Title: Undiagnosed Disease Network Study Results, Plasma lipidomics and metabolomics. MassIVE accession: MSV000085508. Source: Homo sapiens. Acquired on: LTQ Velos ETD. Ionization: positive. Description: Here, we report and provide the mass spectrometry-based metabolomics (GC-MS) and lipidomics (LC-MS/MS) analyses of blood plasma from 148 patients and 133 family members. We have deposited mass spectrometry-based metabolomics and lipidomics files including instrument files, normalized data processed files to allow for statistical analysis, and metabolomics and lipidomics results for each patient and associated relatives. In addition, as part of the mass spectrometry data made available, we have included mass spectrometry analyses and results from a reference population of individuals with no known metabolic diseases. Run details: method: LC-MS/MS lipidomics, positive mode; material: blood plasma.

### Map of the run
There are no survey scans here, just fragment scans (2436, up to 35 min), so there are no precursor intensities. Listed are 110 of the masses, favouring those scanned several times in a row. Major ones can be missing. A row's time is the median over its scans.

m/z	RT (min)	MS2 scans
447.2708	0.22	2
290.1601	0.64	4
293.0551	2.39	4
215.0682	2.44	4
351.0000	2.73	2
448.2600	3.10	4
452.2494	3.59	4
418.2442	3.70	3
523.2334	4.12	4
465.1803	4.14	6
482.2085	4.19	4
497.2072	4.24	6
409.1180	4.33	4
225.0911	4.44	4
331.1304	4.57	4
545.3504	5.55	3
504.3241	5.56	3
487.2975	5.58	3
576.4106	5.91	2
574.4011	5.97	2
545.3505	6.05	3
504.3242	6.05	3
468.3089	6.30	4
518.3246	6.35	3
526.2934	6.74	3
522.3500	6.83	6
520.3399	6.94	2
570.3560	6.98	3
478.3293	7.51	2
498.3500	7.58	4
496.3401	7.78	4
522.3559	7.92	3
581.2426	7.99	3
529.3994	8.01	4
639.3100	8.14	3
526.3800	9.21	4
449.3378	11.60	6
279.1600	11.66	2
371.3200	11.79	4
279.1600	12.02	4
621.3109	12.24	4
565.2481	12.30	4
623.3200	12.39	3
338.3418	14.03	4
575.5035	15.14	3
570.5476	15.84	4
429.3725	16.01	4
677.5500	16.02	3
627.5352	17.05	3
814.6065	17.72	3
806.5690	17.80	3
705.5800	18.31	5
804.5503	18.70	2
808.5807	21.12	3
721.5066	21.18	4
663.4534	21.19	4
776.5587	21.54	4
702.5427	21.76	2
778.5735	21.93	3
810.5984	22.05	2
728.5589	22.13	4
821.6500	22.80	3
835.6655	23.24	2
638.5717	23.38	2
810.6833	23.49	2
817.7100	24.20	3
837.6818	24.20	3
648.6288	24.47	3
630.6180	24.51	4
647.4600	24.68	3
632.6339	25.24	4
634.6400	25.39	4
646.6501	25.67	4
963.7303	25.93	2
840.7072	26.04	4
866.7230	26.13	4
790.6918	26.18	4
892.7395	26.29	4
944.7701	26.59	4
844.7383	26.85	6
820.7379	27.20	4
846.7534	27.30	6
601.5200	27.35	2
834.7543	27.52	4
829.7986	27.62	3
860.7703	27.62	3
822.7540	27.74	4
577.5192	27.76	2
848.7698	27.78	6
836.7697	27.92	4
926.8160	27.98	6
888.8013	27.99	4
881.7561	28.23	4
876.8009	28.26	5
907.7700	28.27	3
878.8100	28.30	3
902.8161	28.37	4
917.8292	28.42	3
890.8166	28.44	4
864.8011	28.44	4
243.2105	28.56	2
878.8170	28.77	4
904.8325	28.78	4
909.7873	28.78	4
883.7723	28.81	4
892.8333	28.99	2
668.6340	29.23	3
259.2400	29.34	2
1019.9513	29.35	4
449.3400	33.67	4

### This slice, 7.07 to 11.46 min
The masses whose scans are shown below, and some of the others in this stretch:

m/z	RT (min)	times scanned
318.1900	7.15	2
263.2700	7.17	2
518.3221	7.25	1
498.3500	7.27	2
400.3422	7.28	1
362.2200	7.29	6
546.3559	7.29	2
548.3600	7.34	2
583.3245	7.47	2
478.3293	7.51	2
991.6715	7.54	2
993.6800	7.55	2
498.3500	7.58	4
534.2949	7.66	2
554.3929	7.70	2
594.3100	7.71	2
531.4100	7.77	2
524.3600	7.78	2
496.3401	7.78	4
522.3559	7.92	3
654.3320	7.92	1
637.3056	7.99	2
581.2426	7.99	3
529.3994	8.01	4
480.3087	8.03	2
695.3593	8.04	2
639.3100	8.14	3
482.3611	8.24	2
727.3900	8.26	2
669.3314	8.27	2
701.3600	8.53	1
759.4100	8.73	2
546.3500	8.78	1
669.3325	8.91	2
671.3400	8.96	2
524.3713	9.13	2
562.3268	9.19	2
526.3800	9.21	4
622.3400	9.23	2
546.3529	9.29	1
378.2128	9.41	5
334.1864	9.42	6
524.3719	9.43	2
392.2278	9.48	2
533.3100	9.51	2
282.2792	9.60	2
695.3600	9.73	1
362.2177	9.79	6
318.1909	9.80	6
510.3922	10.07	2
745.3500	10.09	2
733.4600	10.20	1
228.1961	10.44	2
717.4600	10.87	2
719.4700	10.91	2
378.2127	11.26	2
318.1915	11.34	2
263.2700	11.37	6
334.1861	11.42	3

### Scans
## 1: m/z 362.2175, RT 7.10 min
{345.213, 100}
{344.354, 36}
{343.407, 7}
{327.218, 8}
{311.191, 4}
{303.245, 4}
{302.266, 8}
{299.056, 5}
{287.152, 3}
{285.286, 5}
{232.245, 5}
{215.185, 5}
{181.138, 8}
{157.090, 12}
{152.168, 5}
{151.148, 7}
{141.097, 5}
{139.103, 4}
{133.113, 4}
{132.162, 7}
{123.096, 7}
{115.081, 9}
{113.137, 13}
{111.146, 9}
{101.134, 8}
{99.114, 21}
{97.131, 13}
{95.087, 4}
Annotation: The ion is C17H32NO7+. A better scan would help confirm this.
Assigned peaks:
- 151.148 = C11H19+

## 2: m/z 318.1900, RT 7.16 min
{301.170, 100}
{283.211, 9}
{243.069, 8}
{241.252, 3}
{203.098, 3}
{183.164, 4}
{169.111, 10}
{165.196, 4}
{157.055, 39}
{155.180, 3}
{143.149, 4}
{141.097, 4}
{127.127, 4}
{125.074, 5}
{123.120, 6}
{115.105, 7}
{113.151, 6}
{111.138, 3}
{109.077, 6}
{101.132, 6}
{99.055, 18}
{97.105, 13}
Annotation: Best ion formula, uncertain: C15H28NO6+. A better scan would help confirm this. Some main peaks are unassigned, so the spectrum may be mixed.

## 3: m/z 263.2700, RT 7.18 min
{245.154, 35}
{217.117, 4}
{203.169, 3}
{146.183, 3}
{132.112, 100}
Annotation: Best ion formula, uncertain: C14H35N2O2+. A better scan would help confirm this. Some main peaks are unassigned, so the spectrum may be mixed.

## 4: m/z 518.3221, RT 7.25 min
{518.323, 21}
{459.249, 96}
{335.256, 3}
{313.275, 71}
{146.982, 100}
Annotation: Tentatively the lipid LPC 16:0 (C24H50NO7P, [M+Na]+).
Assigned peaks:
- 146.982 = C2H5NaO4P+
- 313.275 = C19H37O3+
- 459.249 = C21H41NaO7P+ loss of C3H9N
- 518.323 = C24H50NNaO7P+ (precursor)

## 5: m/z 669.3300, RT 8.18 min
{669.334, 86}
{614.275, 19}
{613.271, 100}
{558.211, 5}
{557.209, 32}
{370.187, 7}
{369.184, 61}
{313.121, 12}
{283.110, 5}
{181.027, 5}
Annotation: Formula only (level 4): ion C36H42FN8O4+; adduct uncertain.
Assigned peaks:
- 557.209 = C28H26FN8O4+
- 613.271 = C32H34FN8O4+ loss of C4H8
- 669.334 = C36H42FN8O4+ (precursor)

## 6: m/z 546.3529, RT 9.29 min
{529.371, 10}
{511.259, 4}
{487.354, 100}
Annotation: The ion is C26H54NNaO7P+.
Assigned peaks:
- 487.354 = C25H53NaO5P+ loss of CHNO2

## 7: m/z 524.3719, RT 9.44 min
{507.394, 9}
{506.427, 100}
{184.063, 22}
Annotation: The ion is C26H55NO7P+. A better scan would help confirm this. Some main peaks are unassigned, so the spectrum may be mixed.

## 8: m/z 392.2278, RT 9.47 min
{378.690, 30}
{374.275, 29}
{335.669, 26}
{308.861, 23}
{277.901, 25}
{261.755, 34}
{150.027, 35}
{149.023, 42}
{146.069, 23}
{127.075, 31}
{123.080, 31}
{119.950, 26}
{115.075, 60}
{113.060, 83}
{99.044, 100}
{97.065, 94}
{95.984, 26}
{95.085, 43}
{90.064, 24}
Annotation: Low-mass fragments fit 95.085 C7H11+. Tentative formulas, best first: C18H34NO8+, score 0.45.

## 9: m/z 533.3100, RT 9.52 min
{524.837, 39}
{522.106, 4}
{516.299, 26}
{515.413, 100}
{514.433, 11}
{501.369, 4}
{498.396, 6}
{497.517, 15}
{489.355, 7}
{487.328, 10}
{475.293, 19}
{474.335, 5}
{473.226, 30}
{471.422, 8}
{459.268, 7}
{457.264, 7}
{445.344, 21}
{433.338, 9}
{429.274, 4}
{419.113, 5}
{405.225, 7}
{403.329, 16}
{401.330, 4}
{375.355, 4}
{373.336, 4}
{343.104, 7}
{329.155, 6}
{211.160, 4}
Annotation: Best ion formula, uncertain: C30H45O8+. A better scan would help confirm this.

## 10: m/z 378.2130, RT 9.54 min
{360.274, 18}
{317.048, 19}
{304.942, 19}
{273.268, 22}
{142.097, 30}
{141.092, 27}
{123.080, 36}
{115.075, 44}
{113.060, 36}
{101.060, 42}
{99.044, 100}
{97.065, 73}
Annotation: Best ion formula, uncertain: C17H32NO8+. This spectrum alone may not be enough to confirm it.
Assigned peaks:
- 97.065 = C6H9O+
- 99.044 = C5H7O2+
- 101.060 = C5H9O2+
- 113.060 = C6H9O2+
- 115.075 = C6H11O2+
- 123.080 = C8H11O+

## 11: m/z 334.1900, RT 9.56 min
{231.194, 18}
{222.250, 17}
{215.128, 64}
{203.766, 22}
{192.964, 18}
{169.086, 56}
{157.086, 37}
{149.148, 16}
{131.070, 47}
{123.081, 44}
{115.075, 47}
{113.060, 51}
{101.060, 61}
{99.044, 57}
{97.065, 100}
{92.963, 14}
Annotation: Low-mass fragments fit 123.081 C8H11O+.

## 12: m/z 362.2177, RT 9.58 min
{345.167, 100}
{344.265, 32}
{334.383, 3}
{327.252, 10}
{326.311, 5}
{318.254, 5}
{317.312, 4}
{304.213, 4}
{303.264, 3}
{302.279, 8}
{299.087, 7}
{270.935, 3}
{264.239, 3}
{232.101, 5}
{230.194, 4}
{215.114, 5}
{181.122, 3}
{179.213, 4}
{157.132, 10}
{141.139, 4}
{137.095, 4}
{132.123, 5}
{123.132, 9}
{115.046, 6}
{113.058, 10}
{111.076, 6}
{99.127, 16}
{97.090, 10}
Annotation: The ion is C17H32NO7+. A better scan would help confirm this.

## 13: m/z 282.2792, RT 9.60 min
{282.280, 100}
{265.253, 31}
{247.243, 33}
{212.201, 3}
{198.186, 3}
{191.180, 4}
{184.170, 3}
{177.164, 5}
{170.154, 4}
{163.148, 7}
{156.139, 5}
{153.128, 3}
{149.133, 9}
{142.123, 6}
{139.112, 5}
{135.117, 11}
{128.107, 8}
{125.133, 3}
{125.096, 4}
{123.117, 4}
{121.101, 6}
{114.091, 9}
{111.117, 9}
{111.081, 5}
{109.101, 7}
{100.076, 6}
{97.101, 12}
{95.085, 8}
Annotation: Tentatively the lipid FA 18:1 amide (C18H35NO, [M+H]+).
Assigned peaks:
- 95.085 = C7H11+
- 97.101 = C7H13+
- 100.076 = C5H10NO+
- 109.101 = C8H13+
- 111.081 = C7H11O+
- 111.117 = C8H15+
- 114.091 = C6H12NO+
- 121.101 = C9H13+
- 123.117 = C9H15+
- 125.096 = C8H13O+
- 125.133 = C9H17+
- 128.107 = C7H14NO+
- 135.117 = C10H15+
- 139.112 = C9H15O+
- 142.123 = C8H16NO+
- 149.133 = C11H17+
- 153.128 = C10H17O+
- 156.139 = C9H18NO+
- 170.154 = C10H20NO+
- 184.170 = C11H22NO+ loss of C7H14
- 198.186 = C12H24NO+ loss of C6H12
- 212.201 = C13H26NO+ loss of C5H10
- 247.243 = C18H31+ loss of H2O + NH3
- 265.253 = C18H33O+ loss of NH3
- 282.280 = C18H36NO+ (precursor)

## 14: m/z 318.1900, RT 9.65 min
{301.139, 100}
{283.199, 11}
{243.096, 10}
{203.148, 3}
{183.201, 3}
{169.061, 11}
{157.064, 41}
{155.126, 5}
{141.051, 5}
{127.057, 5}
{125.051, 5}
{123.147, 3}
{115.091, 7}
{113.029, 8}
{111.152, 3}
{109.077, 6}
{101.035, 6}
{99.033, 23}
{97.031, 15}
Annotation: The ion is C15H28NO6+. A better scan would help confirm this. Some main peaks are unassigned, so the spectrum may be mixed.

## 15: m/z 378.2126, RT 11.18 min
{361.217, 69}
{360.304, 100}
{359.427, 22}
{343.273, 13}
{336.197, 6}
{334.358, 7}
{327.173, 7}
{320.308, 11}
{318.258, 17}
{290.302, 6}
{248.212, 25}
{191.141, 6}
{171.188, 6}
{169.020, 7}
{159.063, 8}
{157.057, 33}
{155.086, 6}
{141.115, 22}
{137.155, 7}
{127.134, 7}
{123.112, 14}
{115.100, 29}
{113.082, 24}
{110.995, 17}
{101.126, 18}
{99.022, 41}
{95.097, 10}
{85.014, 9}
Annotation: Low-mass fragments fit 155.086 C12H11+, 113.082 C4H9N4+.

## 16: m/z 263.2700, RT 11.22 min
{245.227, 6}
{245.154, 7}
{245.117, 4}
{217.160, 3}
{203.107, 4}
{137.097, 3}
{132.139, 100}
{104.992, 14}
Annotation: Best ion formula, uncertain: C14H35N2O2+.
Assigned peaks:
- 132.139 = C7H18NO+

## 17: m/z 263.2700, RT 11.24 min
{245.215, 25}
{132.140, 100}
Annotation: Best ion formula, uncertain: C14H35N2O2+. A better scan would help confirm this. Some main peaks are unassigned, so the spectrum may be mixed.

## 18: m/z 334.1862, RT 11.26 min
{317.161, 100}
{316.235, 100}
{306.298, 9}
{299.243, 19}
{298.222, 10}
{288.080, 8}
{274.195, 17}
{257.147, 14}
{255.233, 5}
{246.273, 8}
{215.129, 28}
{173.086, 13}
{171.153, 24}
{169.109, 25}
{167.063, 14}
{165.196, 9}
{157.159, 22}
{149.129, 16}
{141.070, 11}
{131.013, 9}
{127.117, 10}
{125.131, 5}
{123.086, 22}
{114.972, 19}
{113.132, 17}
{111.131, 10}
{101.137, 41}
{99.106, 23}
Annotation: Mass differences fit NH3 to 317.161. Low-mass fragments fit 157.159 C10H21O+, 149.129 C6H17N2O2+, 113.132 C8H17+.

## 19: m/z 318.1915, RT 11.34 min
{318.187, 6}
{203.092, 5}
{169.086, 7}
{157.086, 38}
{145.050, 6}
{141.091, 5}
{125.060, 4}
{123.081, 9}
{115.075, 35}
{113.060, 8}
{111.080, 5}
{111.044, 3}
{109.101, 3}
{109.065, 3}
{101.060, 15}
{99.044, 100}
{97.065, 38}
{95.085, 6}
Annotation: C15H28NO6+; most likely C15H24O6 as [M+NH4]+. No structure assigned.
Ranked candidates for C15H24O6 [M+NH4]+:
- CC=COC1C(C2COC(C)(C)O2)OC2OC(C)(C)OC21, p=11%
- not listed, p=89%
Assigned peaks:
- 95.085 = C7H11+
- 97.065 = C6H9O+
- 99.044 = C5H7O2+
- 101.060 = C5H9O2+
- 111.080 = C7H11O+
- 113.060 = C6H9O2+
- 115.075 = C6H11O2+
- 123.081 = C8H11O+
- 125.060 = C7H9O2+
- 141.091 = C8H13O2+
- 145.050 = C6H9O4+
- 157.086 = C8H13O3+
- 169.086 = C9H13O3+
- 203.092 = C9H15O5+

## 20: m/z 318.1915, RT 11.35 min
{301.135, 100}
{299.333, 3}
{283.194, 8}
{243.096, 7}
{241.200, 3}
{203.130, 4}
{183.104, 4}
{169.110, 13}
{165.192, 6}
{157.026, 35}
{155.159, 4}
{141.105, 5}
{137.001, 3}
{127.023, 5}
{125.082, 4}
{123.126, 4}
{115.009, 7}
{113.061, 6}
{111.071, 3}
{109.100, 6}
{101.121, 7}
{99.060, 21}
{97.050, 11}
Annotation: The ion is C15H28NO6+. A better scan would help confirm this. Some main peaks are unassigned, so the spectrum may be mixed.

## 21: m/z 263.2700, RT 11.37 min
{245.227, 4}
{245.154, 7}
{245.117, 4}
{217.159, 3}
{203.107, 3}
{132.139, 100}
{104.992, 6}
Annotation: Best ion formula, uncertain: C14H35N2O2+.
Assigned peaks:
- 132.139 = C7H18NO+

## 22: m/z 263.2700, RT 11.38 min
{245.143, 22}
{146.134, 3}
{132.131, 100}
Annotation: Best ion formula, uncertain: C14H35N2O2+. A better scan would help confirm this. Some main peaks are unassigned, so the spectrum may be mixed.

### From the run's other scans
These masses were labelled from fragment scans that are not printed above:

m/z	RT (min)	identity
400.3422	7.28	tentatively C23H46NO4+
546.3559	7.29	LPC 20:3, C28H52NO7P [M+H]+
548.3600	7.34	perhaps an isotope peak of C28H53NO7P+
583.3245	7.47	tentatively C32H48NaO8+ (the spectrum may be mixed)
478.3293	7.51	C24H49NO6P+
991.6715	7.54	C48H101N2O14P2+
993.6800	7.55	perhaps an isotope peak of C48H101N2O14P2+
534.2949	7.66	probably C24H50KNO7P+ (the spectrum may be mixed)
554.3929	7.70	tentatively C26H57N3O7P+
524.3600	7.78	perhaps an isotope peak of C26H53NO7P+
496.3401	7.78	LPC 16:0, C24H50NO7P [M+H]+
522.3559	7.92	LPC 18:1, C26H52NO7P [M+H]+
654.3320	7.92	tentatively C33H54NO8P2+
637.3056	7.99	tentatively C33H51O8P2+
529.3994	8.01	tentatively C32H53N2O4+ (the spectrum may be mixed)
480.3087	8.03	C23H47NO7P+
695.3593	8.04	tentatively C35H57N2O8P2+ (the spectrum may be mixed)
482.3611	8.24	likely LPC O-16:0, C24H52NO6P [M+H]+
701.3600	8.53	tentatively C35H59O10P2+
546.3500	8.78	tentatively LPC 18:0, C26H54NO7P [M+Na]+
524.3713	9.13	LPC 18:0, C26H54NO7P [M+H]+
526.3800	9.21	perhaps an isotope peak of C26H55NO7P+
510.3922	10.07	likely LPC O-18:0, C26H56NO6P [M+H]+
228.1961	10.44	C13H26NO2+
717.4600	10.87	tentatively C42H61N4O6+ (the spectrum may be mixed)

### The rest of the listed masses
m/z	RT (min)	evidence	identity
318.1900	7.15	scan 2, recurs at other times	tentatively C15H28NO6+ (the spectrum may be mixed) (perhaps background, or a peak's tail)
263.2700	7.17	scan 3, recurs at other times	tentatively C14H35N2O2+ (the spectrum may be mixed) (perhaps background, or a peak's tail)
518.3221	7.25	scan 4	tentatively LPC 16:0, C24H50NO7P [M+Na]+
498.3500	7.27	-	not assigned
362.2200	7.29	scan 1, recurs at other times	probably C17H32NO7+ (perhaps background, or a peak's tail)
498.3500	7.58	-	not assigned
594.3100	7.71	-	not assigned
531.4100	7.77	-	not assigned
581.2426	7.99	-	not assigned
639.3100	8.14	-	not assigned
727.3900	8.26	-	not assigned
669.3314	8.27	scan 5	C36H42FN8O4+
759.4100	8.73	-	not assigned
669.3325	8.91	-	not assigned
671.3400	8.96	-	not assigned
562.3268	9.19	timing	probably [M+K]+ of the molecule that gives 524.3713 (LPC 18:0)
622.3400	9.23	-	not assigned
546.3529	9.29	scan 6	C26H54NNaO7P+
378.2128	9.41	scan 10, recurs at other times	tentatively C17H32NO8+ (perhaps background, or a peak's tail)
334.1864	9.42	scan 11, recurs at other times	not assigned (perhaps background, or a peak's tail)
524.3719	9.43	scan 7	probably C26H55NO7P+ (the spectrum may be mixed)
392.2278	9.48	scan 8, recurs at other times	not assigned (perhaps background, or a peak's tail)
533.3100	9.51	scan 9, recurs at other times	tentatively C30H45O8+ (perhaps background, or a peak's tail)
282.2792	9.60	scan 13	tentatively FA 18:1 amide, C18H35NO [M+H]+, usually a lab contaminant
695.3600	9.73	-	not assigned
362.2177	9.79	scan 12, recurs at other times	probably C17H32NO7+ (perhaps background, or a peak's tail)
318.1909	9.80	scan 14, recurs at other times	probably C15H28NO6+ (the spectrum may be mixed) (perhaps background, or a peak's tail)
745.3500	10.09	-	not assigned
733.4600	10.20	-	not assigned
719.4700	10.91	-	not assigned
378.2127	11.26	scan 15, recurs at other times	not assigned (perhaps background, or a peak's tail)
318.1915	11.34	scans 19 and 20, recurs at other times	probably C15H24O6 [M+NH4]+ (perhaps background, or a peak's tail)
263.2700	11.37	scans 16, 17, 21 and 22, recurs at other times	tentatively C14H35N2O2+ (perhaps background, or a peak's tail)
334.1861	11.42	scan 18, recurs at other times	not assigned (perhaps background, or a peak's tail)

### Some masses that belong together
- At 9.13 min, 2 masses probably come from one molecule, LPC 18:0 (C26H54NO7P): 524.3713 [M+H]+ and 562.3268 [M+K]+.